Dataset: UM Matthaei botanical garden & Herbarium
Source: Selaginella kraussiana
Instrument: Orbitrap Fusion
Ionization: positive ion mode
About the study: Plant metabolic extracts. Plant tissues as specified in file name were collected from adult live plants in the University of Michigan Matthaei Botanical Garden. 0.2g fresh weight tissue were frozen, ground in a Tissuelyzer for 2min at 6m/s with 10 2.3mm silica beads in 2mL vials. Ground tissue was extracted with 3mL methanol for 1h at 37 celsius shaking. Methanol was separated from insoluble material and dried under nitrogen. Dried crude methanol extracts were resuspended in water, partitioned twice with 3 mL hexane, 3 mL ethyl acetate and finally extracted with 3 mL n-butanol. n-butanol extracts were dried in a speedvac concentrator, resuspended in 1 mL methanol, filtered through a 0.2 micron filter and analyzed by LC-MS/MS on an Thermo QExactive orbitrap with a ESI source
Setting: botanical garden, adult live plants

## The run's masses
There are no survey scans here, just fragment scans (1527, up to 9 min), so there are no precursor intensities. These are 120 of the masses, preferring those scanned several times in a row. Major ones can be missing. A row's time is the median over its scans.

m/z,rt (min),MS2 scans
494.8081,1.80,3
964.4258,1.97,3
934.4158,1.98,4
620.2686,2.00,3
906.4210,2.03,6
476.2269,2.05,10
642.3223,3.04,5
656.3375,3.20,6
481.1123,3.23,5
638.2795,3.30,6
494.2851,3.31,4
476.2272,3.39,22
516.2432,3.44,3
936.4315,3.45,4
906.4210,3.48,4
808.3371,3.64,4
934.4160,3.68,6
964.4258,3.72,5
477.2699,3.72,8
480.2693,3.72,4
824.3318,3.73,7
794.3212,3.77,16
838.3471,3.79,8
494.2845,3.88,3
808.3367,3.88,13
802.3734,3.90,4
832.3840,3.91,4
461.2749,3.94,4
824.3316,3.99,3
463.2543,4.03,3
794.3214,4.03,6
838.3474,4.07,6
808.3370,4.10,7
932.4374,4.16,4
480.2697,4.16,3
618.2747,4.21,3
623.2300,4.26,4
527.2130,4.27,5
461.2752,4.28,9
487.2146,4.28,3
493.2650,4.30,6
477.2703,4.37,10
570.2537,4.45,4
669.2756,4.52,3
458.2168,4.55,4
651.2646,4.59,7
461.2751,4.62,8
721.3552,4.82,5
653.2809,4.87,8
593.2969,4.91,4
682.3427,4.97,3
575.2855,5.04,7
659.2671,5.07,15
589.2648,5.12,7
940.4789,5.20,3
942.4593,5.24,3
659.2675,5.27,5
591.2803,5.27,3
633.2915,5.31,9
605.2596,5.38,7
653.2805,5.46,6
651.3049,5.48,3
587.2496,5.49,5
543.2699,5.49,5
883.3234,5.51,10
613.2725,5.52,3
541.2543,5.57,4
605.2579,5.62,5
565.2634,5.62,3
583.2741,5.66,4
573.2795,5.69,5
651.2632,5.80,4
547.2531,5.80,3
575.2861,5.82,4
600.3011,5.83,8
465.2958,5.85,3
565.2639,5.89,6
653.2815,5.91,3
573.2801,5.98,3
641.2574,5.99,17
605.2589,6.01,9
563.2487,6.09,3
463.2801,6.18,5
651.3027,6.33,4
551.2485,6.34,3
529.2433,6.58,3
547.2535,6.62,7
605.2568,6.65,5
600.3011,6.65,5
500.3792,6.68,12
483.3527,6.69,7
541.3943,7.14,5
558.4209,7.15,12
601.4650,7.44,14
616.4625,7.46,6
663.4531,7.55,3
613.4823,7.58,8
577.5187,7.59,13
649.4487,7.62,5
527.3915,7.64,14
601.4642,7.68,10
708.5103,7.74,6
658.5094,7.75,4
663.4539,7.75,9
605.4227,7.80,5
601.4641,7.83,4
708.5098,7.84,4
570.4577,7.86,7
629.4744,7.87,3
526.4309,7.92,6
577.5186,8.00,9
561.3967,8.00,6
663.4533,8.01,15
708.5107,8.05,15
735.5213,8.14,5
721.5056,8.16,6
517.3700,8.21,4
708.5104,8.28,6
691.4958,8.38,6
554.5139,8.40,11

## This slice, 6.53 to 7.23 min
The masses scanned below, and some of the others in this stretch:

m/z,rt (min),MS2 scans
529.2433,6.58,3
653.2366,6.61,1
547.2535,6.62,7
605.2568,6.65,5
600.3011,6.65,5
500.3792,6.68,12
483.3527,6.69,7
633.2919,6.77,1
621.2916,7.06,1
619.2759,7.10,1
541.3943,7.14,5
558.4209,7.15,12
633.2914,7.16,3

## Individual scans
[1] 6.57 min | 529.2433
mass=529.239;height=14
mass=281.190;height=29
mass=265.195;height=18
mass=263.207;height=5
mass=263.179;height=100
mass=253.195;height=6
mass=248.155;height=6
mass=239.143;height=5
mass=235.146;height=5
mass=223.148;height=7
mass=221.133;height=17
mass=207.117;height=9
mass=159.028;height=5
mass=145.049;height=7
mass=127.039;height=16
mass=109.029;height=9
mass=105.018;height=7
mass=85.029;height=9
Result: Peaks explained: 281.190 C20H25O+, 265.195 C20H25+, 263.179 C20H23+, 221.133 C17H17+, 127.039 C6H7O3+, 109.029 C6H5O2+. Composition C29H37O9+; not identified further. Confidence 0.94. Class: Prenol lipids.

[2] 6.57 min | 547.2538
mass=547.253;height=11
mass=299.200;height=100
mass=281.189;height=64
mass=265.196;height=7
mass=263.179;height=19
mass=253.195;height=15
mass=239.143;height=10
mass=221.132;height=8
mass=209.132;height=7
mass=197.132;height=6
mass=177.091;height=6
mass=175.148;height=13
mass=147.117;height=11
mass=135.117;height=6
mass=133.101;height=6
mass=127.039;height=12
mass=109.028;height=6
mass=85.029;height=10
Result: Fragments: 299.200 C20H27O2+, 281.189 C20H25O+, 263.179 C20H23+, 253.195 C19H25+. Best ion formula, uncertain: C29H39O10+. Confidence 0.65.

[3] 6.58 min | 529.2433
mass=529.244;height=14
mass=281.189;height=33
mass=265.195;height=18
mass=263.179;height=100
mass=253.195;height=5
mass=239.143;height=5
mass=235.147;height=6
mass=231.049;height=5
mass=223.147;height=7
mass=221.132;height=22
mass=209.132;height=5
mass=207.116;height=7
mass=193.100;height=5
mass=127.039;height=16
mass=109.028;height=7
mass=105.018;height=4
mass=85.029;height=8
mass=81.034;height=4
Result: Fragment formulas: 281.189 C20H25O+, 265.195 C20H25+, 263.179 C20H23+, 221.132 C17H17+. Composition C29H37O9+; not identified further. Confidence 0.94. Class: Prenol lipids.

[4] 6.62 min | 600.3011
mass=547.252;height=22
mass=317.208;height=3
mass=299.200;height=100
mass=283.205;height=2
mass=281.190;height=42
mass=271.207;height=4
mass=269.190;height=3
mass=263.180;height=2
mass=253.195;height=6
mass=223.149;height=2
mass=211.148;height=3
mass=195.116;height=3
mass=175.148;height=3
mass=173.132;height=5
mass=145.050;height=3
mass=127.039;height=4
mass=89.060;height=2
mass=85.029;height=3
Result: Peaks explained: 547.252 C29H39O10+, 299.200 C20H27O2+, 281.190 C20H25O+. C29H46NO12+; most likely C29H42O12 as [M+NH4]+. No structure assigned. Confidence 0.96.

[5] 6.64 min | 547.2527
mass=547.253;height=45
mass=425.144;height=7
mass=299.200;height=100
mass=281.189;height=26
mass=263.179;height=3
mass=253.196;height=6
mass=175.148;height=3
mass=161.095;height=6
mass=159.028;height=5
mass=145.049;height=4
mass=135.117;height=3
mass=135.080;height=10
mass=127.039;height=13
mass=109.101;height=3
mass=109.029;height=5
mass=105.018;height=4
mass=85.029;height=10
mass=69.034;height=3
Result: Elutes with scan 4, and the two masses fit one molecule, C29H42O12, as [M+NH4]+ there and [M+H-2H2O]+ here. That would make the ion C29H39O10+.

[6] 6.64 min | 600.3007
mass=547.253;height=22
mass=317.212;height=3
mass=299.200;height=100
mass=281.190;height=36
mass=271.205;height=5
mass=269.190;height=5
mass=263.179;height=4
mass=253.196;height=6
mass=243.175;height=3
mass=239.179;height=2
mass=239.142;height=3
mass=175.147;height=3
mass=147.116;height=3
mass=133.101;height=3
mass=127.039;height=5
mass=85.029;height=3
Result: Peaks explained: 547.253 C29H39O10+, 299.200 C20H27O2+, 281.190 C20H25O+, 253.196 C19H25+. C29H46NO12+; most likely C29H42O12 as [M+NH4]+. No structure assigned. Confidence 0.94.

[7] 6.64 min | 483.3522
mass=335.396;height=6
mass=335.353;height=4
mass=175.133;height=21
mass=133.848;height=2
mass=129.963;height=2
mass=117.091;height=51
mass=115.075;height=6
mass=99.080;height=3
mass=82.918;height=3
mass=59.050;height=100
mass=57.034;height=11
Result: Neutral formula C24H50O9 ([M+H]+); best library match PPG (8), SMILES CC(O)COC(C)COC(C)COC(C)COC(C)COC(C)COC(C)COC(C)CO.

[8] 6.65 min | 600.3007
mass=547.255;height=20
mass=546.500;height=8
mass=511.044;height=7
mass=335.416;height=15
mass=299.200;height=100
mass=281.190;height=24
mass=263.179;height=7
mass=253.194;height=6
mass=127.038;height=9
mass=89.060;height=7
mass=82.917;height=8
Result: Peaks explained: 299.200 C20H27O2+, 281.190 C20H25O+. C29H46NO12+; most likely C29H42O12 as [M+NH4]+. No structure assigned. Confidence 0.94.

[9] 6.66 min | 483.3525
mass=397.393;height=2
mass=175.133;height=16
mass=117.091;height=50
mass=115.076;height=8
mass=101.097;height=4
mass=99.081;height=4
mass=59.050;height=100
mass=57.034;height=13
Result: Peaks explained: 175.133 C9H19O3+, 117.091 C6H13O2+, 59.050 C3H7O+, 57.034 C3H5O+. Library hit: PPG (8); C24H50O9; [M+H]+; CC(O)COC(C)COC(C)COC(C)COC(C)COC(C)COC(C)COC(C)CO.

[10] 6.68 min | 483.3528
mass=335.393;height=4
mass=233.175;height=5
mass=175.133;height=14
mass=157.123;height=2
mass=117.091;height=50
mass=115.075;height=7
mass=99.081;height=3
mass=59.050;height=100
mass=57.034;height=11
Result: Assigned product ions: 175.133 C9H19O3+, 117.091 C6H13O2+, 59.050 C3H7O+. Putatively PPG (8) (C24H50O9, [M+H]+): CC(O)COC(C)COC(C)COC(C)COC(C)COC(C)COC(C)COC(C)CO A positional isomer or stereoisomer could give the same spectrum. Belongs to Organic oxygen compounds > Organooxygen compounds.

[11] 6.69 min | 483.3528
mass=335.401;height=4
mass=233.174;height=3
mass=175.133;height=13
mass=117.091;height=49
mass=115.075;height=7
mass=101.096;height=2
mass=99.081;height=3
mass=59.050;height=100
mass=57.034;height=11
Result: Assigned ions: 233.174 C12H25O4+, 175.133 C9H19O3+, 117.091 C6H13O2+, 115.075 C6H11O2+, 59.050 C3H7O+, 57.034 C3H5O+. [M+H]+, C24H50O9, C(O)C(C)OCC(C)OCC(C)OCC(C)OCC(C)OCC(C)OCC(C)OCC(C)O, PPG (8) [level 2] Stereochemistry is not determined. Compound class: Organic oxygen compounds / Organooxygen compounds.

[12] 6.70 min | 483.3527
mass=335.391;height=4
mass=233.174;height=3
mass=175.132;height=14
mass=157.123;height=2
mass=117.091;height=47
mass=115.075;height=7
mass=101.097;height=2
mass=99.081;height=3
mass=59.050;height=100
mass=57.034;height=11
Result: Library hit: PPG (8); C24H50O9; [M+H]+; CC(O)COC(C)COC(C)COC(C)COC(C)COC(C)COC(C)COC(C)CO. (Organic oxygen compounds > Organooxygen compounds)

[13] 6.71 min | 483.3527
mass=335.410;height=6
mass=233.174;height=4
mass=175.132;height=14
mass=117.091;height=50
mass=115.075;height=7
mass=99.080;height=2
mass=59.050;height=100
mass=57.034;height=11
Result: Fragments: 175.132 C9H19O3+, 117.091 C6H13O2+, 59.050 C3H7O+, 57.034 C3H5O+. Neutral formula C24H50O9 ([M+H]+); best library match PPG (8), SMILES CC(O)COC(C)COC(C)COC(C)COC(C)COC(C)COC(C)COC(C)CO.

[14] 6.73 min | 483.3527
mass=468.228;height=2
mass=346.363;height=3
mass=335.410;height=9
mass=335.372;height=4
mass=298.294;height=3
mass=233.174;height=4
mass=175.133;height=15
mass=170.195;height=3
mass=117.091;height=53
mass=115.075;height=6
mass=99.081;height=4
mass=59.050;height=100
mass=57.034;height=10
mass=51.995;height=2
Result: Level 2: PPG (8) | C24H50O9 | [M+H]+ | CC(O)COC(C)COC(C)COC(C)COC(C)COC(C)COC(C)COC(C)CO

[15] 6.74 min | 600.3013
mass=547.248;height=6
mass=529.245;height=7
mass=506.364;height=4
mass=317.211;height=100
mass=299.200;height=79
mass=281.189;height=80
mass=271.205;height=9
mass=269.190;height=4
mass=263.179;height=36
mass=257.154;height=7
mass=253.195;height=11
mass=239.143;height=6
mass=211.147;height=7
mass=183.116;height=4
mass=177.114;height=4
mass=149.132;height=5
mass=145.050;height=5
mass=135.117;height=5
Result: Assigned ions: 317.211 C20H29O3+, 281.189 C20H25O+. C29H46NO12+; most likely C29H42O12 as [M+NH4]+. No structure assigned. Confidence 0.92.

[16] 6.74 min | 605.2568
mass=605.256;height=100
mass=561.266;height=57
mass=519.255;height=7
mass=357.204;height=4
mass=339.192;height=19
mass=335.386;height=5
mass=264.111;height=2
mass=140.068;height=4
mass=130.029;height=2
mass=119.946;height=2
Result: Appears at about the same time as scan 4, and together they fit one molecule, C29H42O12, as [M+NH4]+ there and [M+Na]+ here. That would make the ion C29H42NaO12+.

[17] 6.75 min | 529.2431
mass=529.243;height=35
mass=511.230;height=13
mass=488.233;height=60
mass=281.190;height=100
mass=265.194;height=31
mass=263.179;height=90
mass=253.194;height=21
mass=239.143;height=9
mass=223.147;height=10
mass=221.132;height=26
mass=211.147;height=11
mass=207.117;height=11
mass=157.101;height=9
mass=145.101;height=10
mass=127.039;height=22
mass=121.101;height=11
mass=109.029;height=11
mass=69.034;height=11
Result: Assigned ions: 281.190 C20H25O+, 265.194 C20H25+, 263.179 C20H23+, 253.194 C19H25+, 221.132 C17H17+, 127.039 C6H7O3+. Composition C29H37O9+; not identified further. Confidence 0.94.

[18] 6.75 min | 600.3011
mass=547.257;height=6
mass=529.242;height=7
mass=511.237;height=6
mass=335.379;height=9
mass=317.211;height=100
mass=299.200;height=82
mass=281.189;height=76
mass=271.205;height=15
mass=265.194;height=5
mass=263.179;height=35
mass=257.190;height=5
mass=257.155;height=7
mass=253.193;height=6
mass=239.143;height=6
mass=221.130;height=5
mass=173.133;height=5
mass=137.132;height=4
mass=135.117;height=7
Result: Assigned ions: 317.211 C20H29O3+, 299.200 C20H27O2+. C29H46NO12+; most likely C29H42O12 as [M+NH4]+. No structure assigned. Confidence 0.92.

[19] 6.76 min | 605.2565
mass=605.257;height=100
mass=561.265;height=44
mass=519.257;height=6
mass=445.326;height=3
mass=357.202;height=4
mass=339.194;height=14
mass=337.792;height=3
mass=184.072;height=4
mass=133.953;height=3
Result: Comes out with scan 4, and the two masses fit one molecule, C29H42O12, as [M+NH4]+ there and [M+Na]+ here. That would make the ion C29H42NaO12+.

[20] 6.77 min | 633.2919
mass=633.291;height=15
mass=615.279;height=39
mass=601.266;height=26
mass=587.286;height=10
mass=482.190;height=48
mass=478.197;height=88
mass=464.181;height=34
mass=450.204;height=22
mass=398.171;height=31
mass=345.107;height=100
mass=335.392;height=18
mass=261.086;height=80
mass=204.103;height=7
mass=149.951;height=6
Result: Neutral losses: CH4O to 601.266, CH2O2 to 587.286. Assigned product ions: 615.279 C34H39N4O7+, 478.197 C26H28N3O6+, 345.107 C17H17N2O6+, 261.086 C13H13N2O4+. Best ion formula, uncertain: C34H41N4O8+. Confidence 0.51.

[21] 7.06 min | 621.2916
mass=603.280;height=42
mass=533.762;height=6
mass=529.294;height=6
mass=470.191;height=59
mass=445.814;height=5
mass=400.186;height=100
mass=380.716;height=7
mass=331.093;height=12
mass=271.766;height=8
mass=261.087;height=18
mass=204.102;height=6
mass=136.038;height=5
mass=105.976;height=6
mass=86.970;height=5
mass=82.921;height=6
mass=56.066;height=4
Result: Neutral losses: H2O to 603.280. Tentative formulas, best first: C34H42FN4O4S+, score 0.81; C33H41N4O8+, score 0.18. Top candidate: [M+H]+ of C34H41FN4O4S. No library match.

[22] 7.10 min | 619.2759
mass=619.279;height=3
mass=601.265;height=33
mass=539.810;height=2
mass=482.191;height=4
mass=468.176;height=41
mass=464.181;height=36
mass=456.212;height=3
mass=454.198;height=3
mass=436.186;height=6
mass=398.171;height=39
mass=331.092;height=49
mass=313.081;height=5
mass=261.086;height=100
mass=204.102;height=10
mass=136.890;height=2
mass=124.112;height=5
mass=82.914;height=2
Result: Neutral losses: H2O to 601.265. Tentative formulas, best first: C31H38F3N4O6+, score 0.76; C33H39N4O8+, score 0.17. Top candidate: [M+H]+ of C31H37F3N4O6. Under C31H38F3N4O6+: fragments: 601.265 C31H36F3N4O5+, 261.086 C13H13N2O4+, 204.102 C12H14NO2+. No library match.

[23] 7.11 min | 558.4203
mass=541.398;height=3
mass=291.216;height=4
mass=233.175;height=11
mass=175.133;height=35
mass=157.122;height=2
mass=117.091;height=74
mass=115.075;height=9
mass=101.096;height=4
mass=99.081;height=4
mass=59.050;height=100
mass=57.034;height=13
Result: Fragments: 233.175 C12H25O4+, 175.133 C9H19O3+, 117.091 C6H13O2+, 115.075 C6H11O2+, 59.050 C3H7O+, 57.034 C3H5O+. Best structure, with high confidence: PPG (9), CC(O)COC(C)COC(C)COC(C)COC(C)COC(C)COC(C)COC(C)COC(C)CO (C27H56O10, [M+NH4]+). Confidence 0.96. Class: Organooxygen compounds.
Possible structures for C27H56O10 [M+NH4]+ (probability): 96% PPG (9), CC(O)COC(C)COC(C)COC(C)COC(C)COC(C)COC(C)COC(C)COC(C)CO; 4% none of these

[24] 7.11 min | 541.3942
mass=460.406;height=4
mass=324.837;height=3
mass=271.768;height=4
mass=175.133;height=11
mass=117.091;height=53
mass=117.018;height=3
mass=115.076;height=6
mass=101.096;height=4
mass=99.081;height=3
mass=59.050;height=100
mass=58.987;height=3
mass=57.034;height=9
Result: Elutes with scan 23, and the two masses fit one molecule, C27H56O10, as [M+NH4]+ there and [M+H]+ here. Peaks explained: 175.133 C9H19O3+, 117.091 C6H13O2+, 59.050 C3H7O+, 57.034 C3H5O+. PPG (9), C27H56O10, [M+H]+, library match (level 2). SMILES CC(O)COC(C)COC(C)COC(C)COC(C)COC(C)COC(C)COC(C)COC(C)CO

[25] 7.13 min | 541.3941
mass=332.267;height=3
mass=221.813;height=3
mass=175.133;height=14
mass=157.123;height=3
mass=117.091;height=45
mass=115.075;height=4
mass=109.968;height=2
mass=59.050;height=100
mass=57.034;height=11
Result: Appears at about the same time as scan 23, and together they fit one molecule, C27H56O10, as [M+NH4]+ there and [M+H]+ here. Assigned product ions: 175.133 C9H19O3+, 117.091 C6H13O2+, 59.050 C3H7O+, 57.034 C3H5O+. [M+H]+ of PPG (9) (C27H56O10); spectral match. CC(O)COC(C)COC(C)COC(C)COC(C)COC(C)COC(C)COC(C)COC(C)CO. Class: Organic oxygen compounds / Organooxygen compounds.

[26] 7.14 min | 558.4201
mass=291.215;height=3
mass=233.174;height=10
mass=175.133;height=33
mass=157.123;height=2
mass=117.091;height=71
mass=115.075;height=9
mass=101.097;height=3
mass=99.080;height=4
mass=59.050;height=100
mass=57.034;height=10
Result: Assigned ions: 117.091 C6H13O2+, 59.050 C3H7O+. Best structure, with high confidence: PPG (9), CC(O)COC(C)COC(C)COC(C)COC(C)COC(C)COC(C)COC(C)COC(C)CO (C27H56O10, [M+NH4]+). Confidence 0.96. Class: Organooxygen compounds.
Possible structures for C27H56O10 [M+NH4]+ (probability): 96% PPG (9), CC(O)COC(C)COC(C)COC(C)COC(C)COC(C)COC(C)COC(C)COC(C)CO; 4% none of these

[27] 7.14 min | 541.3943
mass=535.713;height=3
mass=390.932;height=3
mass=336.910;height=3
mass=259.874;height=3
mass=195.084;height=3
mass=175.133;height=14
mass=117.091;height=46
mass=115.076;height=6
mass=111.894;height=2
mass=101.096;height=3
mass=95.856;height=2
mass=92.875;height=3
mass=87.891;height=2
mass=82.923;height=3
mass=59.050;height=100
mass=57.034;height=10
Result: Elutes with scan 23, and together they fit one molecule, C27H56O10, as [M+NH4]+ there and [M+H]+ here. Assigned ions: 117.091 C6H13O2+, 59.050 C3H7O+. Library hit: PPG (9); C27H56O10; [M+H]+; CC(O)COC(C)COC(C)COC(C)COC(C)COC(C)COC(C)COC(C)COC(C)CO. Compound class: Organooxygen compounds.

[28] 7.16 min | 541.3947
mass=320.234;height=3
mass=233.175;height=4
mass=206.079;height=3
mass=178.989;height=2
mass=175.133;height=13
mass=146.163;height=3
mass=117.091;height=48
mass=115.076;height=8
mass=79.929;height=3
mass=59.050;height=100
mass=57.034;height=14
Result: Elutes with scan 23, and the two masses fit one molecule, C27H56O10, as [M+NH4]+ there and [M+H]+ here. Peaks explained: 117.091 C6H13O2+, 59.050 C3H7O+. PPG (9), C27H56O10, [M+H]+, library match (level 2). SMILES C(C)(COC(C)COC(C)COC(C)COC(C)COC(C)CO)OCC(C)OCC(C)OCC(C)O. (Organic oxygen compounds / Organooxygen compounds)

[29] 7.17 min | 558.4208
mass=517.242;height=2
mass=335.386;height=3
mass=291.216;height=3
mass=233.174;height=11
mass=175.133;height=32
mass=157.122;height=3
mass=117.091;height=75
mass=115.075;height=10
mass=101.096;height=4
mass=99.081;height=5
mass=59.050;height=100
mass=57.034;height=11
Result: Peaks explained: 117.091 C6H13O2+, 59.050 C3H7O+. Best structure, with high confidence: PPG (9), CC(O)COC(C)COC(C)COC(C)COC(C)COC(C)COC(C)COC(C)COC(C)CO (C27H56O10, [M+NH4]+). Confidence 0.96. Class: Organooxygen compounds.
Possible structures for C27H56O10 [M+NH4]+ (probability): 96% PPG (9), CC(O)COC(C)COC(C)COC(C)COC(C)COC(C)COC(C)COC(C)COC(C)CO; 4% none of these

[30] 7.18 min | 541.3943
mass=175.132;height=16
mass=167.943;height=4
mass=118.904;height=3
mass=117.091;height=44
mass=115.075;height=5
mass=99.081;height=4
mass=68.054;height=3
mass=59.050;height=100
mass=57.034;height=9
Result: Appears at about the same time as scan 23, and the two masses fit one molecule, C27H56O10, as [M+NH4]+ there and [M+H]+ here. Peaks explained: 117.091 C6H13O2+, 59.050 C3H7O+. C27H56O10, seen as [M+H]+. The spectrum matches PPG (9), CC(O)COC(C)COC(C)COC(C)COC(C)COC(C)COC(C)COC(C)COC(C)CO (MSI level 2). (Organooxygen compounds)

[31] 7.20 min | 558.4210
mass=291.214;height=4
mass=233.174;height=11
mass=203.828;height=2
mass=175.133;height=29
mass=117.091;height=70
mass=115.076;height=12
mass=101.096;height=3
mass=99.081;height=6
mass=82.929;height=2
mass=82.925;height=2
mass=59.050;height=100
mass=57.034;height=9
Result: Assigned ions: 175.133 C9H19O3+, 117.091 C6H13O2+, 115.076 C6H11O2+, 59.050 C3H7O+. Best structure, with high confidence: PPG (9), CC(O)COC(C)COC(C)COC(C)COC(C)COC(C)COC(C)COC(C)COC(C)CO (C27H56O10, [M+NH4]+). Confidence 0.96. Class: Organooxygen compounds.
Possible structures for C27H56O10 [M+NH4]+ (probability): 96% PPG (9), CC(O)COC(C)COC(C)COC(C)COC(C)COC(C)COC(C)COC(C)COC(C)CO; 4% none of these

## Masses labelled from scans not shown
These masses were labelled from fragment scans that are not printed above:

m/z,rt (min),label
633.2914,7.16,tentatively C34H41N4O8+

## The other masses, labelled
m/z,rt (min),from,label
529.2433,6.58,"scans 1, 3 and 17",C29H37O9+
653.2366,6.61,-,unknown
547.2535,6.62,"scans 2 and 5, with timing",probably [M+H-2H2O]+ of the molecule that gives 600.3011 (C29H42O12)
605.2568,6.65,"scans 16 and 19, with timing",probably [M+Na]+ of the molecule that gives 600.3011 (C29H42O12)
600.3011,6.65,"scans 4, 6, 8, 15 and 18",probably C29H42O12 [M+NH4]+
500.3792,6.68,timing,"probably [M+NH4]+ of the molecule that gives 483.3527 (putatively PPG (8)), usually a lab contaminant"
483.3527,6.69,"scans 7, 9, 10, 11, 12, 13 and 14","putatively PPG (8), C24H50O9 [M+H]+, usually a lab contaminant"
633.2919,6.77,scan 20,tentatively C34H41N4O8+
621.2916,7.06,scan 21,unknown
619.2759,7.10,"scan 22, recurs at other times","unknown (perhaps background, or a peak's tail)"
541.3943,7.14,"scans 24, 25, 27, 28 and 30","putatively PPG (9), C27H56O10 [M+H]+, usually a lab contaminant"
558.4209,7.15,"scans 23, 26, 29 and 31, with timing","probably [M+NH4]+ of the molecule that gives 541.3943 (putatively PPG (9)), usually a lab contaminant"

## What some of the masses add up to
- At 6.65 min, 3 masses probably come from one molecule, C29H42O12: 600.3011 [M+NH4]+, 605.2568 [M+Na]+ and 547.2535 [M+H-2H2O]+.
- At 6.69 min, 2 masses probably come from one molecule, putatively PPG (8) (C24H50O9), usually a lab contaminant: 483.3527 [M+H]+ and 500.3792 [M+NH4]+.
- At 7.14 min, 2 masses probably come from one molecule, putatively PPG (9) (C27H56O10), usually a lab contaminant: 541.3943 [M+H]+ and 558.4209 [M+NH4]+.